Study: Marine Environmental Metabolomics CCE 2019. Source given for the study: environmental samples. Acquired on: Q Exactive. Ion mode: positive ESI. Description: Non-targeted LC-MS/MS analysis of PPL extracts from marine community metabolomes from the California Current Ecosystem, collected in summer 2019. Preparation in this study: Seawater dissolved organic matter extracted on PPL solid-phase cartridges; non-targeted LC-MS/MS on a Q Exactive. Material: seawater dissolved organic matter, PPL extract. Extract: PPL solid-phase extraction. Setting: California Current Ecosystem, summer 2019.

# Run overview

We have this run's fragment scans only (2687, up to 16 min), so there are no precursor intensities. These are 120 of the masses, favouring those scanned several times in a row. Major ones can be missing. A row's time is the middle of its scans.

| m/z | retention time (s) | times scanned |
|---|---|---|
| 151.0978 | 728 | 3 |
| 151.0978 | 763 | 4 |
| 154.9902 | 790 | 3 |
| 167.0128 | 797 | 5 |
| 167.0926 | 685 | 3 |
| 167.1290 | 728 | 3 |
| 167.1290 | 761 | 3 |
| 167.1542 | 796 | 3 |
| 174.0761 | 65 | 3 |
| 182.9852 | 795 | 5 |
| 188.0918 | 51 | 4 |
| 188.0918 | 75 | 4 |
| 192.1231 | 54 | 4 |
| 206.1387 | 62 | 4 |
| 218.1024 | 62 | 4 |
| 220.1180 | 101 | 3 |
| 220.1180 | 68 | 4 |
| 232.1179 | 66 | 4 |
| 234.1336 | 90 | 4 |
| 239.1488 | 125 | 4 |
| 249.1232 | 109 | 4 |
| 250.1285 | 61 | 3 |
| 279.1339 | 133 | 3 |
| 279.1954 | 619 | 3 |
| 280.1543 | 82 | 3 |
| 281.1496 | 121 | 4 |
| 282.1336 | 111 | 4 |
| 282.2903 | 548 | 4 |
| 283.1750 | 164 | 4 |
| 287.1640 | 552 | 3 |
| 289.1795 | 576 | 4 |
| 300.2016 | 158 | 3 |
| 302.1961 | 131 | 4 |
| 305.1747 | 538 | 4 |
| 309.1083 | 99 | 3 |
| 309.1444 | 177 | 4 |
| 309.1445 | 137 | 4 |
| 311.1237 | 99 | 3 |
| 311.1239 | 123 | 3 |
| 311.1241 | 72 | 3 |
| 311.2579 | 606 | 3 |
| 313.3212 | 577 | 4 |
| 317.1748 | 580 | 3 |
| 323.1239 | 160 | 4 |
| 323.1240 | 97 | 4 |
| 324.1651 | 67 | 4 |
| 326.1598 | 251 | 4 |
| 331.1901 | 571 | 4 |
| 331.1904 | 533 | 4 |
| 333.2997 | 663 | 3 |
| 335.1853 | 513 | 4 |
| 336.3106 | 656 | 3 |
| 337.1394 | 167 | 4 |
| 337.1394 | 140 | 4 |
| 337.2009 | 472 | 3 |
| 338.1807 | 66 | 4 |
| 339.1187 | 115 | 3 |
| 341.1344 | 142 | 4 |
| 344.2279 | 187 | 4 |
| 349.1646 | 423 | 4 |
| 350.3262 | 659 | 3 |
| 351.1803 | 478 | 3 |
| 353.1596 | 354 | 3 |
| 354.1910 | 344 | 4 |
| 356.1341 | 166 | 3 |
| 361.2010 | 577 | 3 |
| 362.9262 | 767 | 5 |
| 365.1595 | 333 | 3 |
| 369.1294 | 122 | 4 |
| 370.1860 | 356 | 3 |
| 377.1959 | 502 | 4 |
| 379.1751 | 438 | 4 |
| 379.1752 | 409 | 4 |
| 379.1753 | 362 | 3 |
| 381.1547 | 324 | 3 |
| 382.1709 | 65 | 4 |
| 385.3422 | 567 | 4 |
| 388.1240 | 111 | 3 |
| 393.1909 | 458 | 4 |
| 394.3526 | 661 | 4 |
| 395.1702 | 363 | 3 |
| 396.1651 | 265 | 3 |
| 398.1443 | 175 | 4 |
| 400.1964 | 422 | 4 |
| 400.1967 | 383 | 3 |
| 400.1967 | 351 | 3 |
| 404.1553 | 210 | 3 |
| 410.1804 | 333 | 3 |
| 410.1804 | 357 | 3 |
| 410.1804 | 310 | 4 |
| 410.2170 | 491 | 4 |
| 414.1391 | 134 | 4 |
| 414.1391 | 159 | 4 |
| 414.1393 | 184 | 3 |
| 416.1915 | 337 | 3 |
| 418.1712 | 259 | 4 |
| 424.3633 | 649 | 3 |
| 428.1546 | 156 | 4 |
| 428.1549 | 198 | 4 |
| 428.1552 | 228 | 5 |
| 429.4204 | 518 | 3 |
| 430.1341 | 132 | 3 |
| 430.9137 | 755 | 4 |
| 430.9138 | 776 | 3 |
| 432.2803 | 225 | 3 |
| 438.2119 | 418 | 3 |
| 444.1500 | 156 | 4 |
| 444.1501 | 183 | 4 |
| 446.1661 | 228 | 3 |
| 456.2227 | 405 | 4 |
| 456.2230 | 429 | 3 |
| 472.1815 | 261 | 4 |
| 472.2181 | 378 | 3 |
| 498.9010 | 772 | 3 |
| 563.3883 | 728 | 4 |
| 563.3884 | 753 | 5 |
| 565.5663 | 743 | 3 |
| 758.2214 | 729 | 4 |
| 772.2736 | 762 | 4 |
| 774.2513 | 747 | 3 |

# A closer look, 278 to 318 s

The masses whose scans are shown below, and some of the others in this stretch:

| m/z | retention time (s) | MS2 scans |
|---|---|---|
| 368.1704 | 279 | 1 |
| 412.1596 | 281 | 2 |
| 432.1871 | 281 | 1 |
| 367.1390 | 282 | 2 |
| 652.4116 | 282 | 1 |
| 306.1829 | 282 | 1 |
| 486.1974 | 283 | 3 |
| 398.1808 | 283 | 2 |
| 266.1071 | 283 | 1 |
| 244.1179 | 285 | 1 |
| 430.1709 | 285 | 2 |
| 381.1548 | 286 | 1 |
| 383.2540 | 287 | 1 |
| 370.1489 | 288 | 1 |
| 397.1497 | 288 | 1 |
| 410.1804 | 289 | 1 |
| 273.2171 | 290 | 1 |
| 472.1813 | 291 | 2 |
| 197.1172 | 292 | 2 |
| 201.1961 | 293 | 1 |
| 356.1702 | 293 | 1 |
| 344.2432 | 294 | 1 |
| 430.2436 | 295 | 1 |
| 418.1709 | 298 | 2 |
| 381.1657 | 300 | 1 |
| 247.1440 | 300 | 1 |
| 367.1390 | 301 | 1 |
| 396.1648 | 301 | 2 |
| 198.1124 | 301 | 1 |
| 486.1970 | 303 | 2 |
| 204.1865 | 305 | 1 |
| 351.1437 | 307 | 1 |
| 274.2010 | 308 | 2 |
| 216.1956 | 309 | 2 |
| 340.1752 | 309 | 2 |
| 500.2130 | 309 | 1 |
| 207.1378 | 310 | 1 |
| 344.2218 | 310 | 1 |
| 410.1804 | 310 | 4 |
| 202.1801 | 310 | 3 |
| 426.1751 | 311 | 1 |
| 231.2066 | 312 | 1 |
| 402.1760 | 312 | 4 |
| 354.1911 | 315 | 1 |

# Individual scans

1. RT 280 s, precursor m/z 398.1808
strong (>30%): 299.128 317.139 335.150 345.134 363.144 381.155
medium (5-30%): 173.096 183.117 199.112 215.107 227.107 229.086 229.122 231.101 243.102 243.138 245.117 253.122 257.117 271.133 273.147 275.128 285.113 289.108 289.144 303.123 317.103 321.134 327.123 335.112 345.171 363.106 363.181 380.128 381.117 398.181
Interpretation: Likely formula C19H24O8 ([M+NH4]+, ion C19H28NO8+).
Peak formulas, by exact mass: m/z 398.181 C19H28NO8+ precursor; m/z 381.155 C19H25O8+ loss of NH3; m/z 363.144 C19H23O7+ loss of H2O + NH3; m/z 345.134 C19H21O6+ loss of 2 H2O + NH3; m/z 335.150 C18H23O6+ loss of CH5NO2; m/z 335.112 C17H19O7+; m/z 327.123 C19H19O5+; m/z 321.134 C17H21O6+ loss of C2H7NO2; m/z 317.139 C18H21O5+; m/z 317.103 C17H17O6+; m/z 303.123 C17H19O5+; m/z 299.128 C18H19O4+; m/z 289.144 C17H21O4+; m/z 289.108 C16H17O5+; m/z 285.113 C17H17O4+; m/z 275.128 C16H19O4+; m/z 271.133 C17H19O3+; m/z 253.122 C17H17O2+; m/z 245.117 C15H17O3+; m/z 243.138 C16H19O2+; m/z 215.107 C14H15O2+; m/z 199.112 C14H15O+; m/z 183.117 C14H15+; m/z 173.096 C12H13O+

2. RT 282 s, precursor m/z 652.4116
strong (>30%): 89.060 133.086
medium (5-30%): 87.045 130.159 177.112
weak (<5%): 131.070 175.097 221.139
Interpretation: Tentative composition C28H62NO15+.
Peak formulas, by exact mass: m/z 177.112 C8H17O4+; m/z 133.086 C6H13O3+; m/z 131.070 C6H11O3+; m/z 89.060 C4H9O2+; m/z 87.045 C4H7O2+

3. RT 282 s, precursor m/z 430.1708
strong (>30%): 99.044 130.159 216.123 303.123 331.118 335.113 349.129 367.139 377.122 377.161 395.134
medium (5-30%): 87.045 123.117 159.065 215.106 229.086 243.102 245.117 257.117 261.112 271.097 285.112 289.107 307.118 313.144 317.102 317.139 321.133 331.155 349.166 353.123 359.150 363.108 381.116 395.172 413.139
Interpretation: Composition C19H28NO10+; not identified further.
Peak formulas, by exact mass: m/z 395.134 C19H23O9+ loss of H2O + NH3; m/z 367.139 C18H23O8+ loss of CH5NO2; m/z 363.108 C18H19O8+; m/z 353.123 C17H21O8+ loss of C2H7NO2; m/z 349.129 C18H21O7+; m/z 335.113 C17H19O7+; m/z 331.118 C18H19O6+; m/z 321.133 C17H21O6+; m/z 317.139 C18H21O5+; m/z 317.102 C17H17O6+; m/z 307.118 C16H19O6+; m/z 303.123 C17H19O5+; m/z 289.107 C16H17O5+; m/z 285.112 C17H17O4+; m/z 271.097 C16H15O4+; m/z 257.117 C16H17O3+; m/z 245.117 C15H17O3+; m/z 229.086 C14H13O3+; m/z 216.123 C10H18NO4+; m/z 159.065 C7H11O4+; m/z 123.117 C9H15+; m/z 99.044 C5H7O2+; m/z 87.045 C4H7O2+

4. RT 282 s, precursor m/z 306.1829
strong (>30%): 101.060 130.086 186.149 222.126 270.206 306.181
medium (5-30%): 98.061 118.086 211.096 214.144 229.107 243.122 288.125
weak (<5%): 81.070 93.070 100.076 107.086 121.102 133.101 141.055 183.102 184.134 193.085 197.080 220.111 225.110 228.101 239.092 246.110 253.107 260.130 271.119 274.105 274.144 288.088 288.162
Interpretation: Neutral losses: HCl to 270.206. Small ions: 130.086 C6H12NO2+, 118.086 C5H12NO2+, 101.060 C5H9O2+, 98.061 C5H8NO+. Formula candidates: C15H29ClNO3+, score 0.12. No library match.

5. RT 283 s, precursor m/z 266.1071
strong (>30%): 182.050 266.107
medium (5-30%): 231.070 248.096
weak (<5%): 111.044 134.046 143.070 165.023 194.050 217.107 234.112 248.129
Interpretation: Likely CSc1nc(NCC=C(C)CO)c2[nH]cnc2n1 (C11H15N5OS, [M+H]+).
Ranked candidates for C11H15N5OS [M+H]+: CSc1nc(NCC=C(C)CO)c2[nH]cnc2n1, p=79%; not listed, p=21%
Peak formulas, by exact mass: m/z 266.107 C11H16N5OS+ precursor; m/z 248.096 C11H14N5S+ loss of H2O; m/z 231.070 C11H11N4S+ loss of H2O + NH3; m/z 182.050 C6H8N5S+ (*Nc1nc(SC)nc2nc[nH]c12)

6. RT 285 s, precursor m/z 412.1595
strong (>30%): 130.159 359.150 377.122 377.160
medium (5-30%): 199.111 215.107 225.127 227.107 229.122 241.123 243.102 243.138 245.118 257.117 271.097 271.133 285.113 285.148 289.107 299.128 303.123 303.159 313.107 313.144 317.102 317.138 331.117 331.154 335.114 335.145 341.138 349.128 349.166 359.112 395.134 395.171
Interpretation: Composition C19H26NO9+; not identified further.

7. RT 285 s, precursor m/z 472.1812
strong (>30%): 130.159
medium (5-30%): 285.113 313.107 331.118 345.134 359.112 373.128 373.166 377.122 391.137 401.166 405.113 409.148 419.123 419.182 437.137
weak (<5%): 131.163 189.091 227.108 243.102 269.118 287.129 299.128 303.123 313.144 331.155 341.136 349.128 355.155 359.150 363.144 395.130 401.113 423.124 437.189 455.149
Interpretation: Tentative composition C21H30NO11+.
Peak formulas, by exact mass: m/z 363.144 C19H23O7+; m/z 345.134 C19H21O6+; m/z 331.118 C18H19O6+; m/z 313.144 C19H21O4+; m/z 303.123 C17H19O5+; m/z 243.102 C15H15O3+

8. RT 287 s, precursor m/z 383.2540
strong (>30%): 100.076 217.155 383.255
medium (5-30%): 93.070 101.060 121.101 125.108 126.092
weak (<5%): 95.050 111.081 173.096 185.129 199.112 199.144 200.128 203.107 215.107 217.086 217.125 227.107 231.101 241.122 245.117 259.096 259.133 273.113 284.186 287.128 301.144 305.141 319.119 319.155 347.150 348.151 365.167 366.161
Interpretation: Formula candidates: C20H35N2O5+, score 0.66. Top candidate: [M+H]+ of C20H34N2O5. Under C20H35N2O5+: fragments: 217.155 C10H21N2O3+, 200.128 C10H18NO3+, 185.129 C9H17N2O2+, 126.092 C7H12NO+, 125.108 C7H13N2+, 121.101 C9H13+, 101.060 C5H9O2+, 100.076 C5H10NO+, 93.070 C7H9+. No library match.

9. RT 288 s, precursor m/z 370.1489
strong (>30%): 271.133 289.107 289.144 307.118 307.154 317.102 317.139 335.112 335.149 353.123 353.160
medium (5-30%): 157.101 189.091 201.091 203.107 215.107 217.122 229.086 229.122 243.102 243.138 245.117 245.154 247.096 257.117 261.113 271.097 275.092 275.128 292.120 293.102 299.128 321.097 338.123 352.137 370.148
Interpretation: Likely formula C17H20O8 ([M+NH4]+, ion C17H24NO8+).

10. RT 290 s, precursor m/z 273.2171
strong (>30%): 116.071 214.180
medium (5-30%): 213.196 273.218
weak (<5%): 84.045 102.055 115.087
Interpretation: Likely formula C14H28N2O3 ([M+H]+, ion C14H29N2O3+).
Peak formulas, by exact mass: m/z 273.218 C14H29N2O3+ precursor; m/z 214.180 C12H24NO2+ loss of C2H5NO; m/z 213.196 C12H25N2O+ loss of C2H4O2; m/z 116.071 C5H10NO2+

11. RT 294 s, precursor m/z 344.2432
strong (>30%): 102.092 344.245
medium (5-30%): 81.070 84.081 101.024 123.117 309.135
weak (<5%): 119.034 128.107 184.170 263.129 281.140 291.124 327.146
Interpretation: Likely formula C18H33NO5 ([M+H]+, ion C18H34NO5+).
Ranked candidates for C18H33NO5 [M+H]+: CCCOC(=O)CCC(=O)OC1CC(C)(C)N(CCO)C(C)(C)C1 (in silico), p=7%; CC(C)OC(=O)CCC(=O)OC1CC(C)(C)N(CCO)C(C)(C)C1 (in silico), p=4%; not listed, p=89%
Peak formulas, by exact mass: m/z 344.245 C18H34NO5+ precursor; m/z 128.107 C7H14NO+; m/z 123.117 C9H15+; m/z 102.092 C5H12NO+; m/z 101.024 C4H5O3+; m/z 84.081 C5H10N+; m/z 81.070 C6H9+

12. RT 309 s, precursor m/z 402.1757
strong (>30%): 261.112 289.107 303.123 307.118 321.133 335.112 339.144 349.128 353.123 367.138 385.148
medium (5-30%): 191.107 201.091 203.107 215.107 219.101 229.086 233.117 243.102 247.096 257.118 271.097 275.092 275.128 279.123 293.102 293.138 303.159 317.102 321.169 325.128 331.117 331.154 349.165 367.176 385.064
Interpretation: Likely formula C18H24O9 ([M+NH4]+, ion C18H28NO9+).
Peak formulas, by exact mass: m/z 339.144 C17H23O7+ loss of CH5NO2; m/z 335.112 C17H19O7+; m/z 321.133 C17H21O6+; m/z 307.118 C16H19O6+; m/z 303.123 C17H19O5+; m/z 293.138 C16H21O5+; m/z 293.102 C15H17O6+; m/z 289.107 C16H17O5+; m/z 279.123 C15H19O5+; m/z 275.128 C16H19O4+; m/z 275.092 C15H15O5+; m/z 271.097 C16H15O4+; m/z 261.112 C15H17O4+; m/z 257.118 C16H17O3+; m/z 243.102 C15H15O3+; m/z 219.101 C13H15O3+; m/z 215.107 C14H15O2+; m/z 203.107 C13H15O2+; m/z 201.091 C13H13O2+; m/z 191.107 C12H15O2+

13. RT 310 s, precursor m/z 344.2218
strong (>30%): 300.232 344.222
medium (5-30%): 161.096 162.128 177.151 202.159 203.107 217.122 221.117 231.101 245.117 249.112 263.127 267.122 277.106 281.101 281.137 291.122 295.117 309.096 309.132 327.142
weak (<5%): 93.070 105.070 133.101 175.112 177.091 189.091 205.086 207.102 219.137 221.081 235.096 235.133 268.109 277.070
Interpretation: Probably not a sample metabolite as such: calcium adduct ion, CaC15H34N3O3+.

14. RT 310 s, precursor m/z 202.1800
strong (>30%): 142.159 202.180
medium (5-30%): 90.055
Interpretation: Likely formula C11H23NO2 ([M+H]+, ion C11H24NO2+).
Peak formulas, by exact mass: m/z 202.180 C11H24NO2+ precursor; m/z 142.159 C9H20N+ loss of C2H4O2; m/z 90.055 C3H8NO2+

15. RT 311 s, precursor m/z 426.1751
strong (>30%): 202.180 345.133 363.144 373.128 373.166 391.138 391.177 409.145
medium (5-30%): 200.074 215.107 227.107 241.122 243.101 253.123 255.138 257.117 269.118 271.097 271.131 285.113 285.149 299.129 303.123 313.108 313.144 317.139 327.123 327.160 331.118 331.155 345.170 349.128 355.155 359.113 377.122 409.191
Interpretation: Likely formula C20H24O9 ([M+NH4]+, ion C20H28NO9+).
Peak formulas, by exact mass: m/z 363.144 C19H23O7+ loss of CH5NO2; m/z 359.113 C19H19O7+; m/z 349.128 C18H21O7+ loss of C2H7NO2; m/z 345.133 C19H21O6+; m/z 331.155 C19H23O5+ loss of CH5NO4; m/z 331.118 C18H19O6+; m/z 327.123 C19H19O5+; m/z 317.139 C18H21O5+; m/z 313.144 C19H21O4+; m/z 313.108 C18H17O5+; m/z 303.123 C17H19O5+; m/z 299.129 C18H19O4+; m/z 285.149 C18H21O3+; m/z 285.113 C17H17O4+; m/z 269.118 C17H17O3+; m/z 255.138 C17H19O2+; m/z 253.123 C17H17O2+; m/z 241.122 C16H17O2+; m/z 227.107 C15H15O2+; m/z 215.107 C14H15O2+

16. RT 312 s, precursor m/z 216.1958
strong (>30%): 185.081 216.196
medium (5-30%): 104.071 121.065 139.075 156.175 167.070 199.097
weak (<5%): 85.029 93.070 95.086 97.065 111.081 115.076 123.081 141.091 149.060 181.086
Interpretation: Likely formula C12H25NO2 ([M+H]+, ion C12H26NO2+).

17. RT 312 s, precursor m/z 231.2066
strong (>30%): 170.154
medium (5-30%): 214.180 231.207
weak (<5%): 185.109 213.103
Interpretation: Likely formula C12H26N2O2 ([M+H]+, ion C12H27N2O2+).
Ranked candidates for C12H26N2O2 [M+H]+: N-[2-(2-hydroxyethylamino)ethyl]octanamide, CCCCCCCC(=O)NCCNCCO, p=15%; not listed, p=85%
Peak formulas, by exact mass: m/z 231.207 C12H27N2O2+ precursor; m/z 214.180 C12H24NO2+ loss of NH3; m/z 170.154 C10H20NO+ loss of C2H7NO

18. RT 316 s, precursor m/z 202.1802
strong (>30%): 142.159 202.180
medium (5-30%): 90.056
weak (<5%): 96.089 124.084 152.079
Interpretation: Likely formula C11H23NO2 ([M+H]+, ion C11H24NO2+). Class: Carboxylic acids and derivatives.
Peak formulas, by exact mass: m/z 202.180 C11H24NO2+ precursor; m/z 142.159 C9H20N+ loss of C2H4O2; m/z 90.056 C3H8NO2+

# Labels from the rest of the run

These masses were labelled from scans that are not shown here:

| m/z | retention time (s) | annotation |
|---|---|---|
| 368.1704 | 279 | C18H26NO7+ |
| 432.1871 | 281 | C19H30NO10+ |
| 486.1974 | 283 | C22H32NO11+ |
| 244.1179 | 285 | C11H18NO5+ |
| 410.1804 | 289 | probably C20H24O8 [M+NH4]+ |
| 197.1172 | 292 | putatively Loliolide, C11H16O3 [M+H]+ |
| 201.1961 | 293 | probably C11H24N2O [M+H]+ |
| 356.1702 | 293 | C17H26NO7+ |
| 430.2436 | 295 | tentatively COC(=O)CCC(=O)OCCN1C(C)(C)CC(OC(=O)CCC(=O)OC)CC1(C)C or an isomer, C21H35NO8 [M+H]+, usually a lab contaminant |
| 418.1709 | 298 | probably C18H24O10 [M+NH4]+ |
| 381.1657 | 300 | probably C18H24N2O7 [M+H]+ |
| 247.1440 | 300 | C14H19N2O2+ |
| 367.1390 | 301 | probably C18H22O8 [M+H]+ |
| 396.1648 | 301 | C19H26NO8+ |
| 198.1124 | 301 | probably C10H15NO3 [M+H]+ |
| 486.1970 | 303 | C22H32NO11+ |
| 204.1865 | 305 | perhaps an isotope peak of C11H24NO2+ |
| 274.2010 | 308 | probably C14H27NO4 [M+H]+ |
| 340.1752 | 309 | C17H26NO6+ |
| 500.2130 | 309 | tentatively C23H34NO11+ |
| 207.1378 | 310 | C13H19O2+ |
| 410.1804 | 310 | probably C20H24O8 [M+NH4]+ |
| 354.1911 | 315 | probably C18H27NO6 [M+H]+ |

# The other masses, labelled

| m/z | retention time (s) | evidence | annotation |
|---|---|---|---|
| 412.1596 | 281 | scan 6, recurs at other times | probably C19H26NO9+ (perhaps background, or a peak's tail) |
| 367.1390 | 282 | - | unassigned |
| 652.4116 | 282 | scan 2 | tentatively C28H62NO15+ |
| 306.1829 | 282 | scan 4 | unassigned |
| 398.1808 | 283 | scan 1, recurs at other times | probably C19H24O8 [M+NH4]+ (perhaps background, or a peak's tail) |
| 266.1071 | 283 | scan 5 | likely CSc1nc(NCC=C(C)CO)c2[nH]cnc2n1, C11H15N5OS [M+H]+ |
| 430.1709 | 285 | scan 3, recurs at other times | C19H28NO10+ (perhaps background, or a peak's tail) |
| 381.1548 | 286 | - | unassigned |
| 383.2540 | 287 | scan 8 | unassigned |
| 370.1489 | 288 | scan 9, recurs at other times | probably C17H20O8 [M+NH4]+ (perhaps background, or a peak's tail) |
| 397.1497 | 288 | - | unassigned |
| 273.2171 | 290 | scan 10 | probably C14H28N2O3 [M+H]+ |
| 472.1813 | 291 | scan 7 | tentatively C21H30NO11+ |
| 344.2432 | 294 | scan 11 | probably C18H33NO5 [M+H]+ |
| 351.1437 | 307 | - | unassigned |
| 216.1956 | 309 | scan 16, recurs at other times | probably C12H25NO2 [M+H]+ (perhaps background, or a peak's tail) |
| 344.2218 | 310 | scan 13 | probably a calcium adduct ion |
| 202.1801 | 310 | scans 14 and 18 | probably C11H23NO2 [M+H]+ |
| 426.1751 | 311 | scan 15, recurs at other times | probably C20H24O9 [M+NH4]+ (perhaps background, or a peak's tail) |
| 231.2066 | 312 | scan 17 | probably C12H26N2O2 [M+H]+ |
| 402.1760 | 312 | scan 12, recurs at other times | probably C18H24O9 [M+NH4]+ (perhaps background, or a peak's tail) |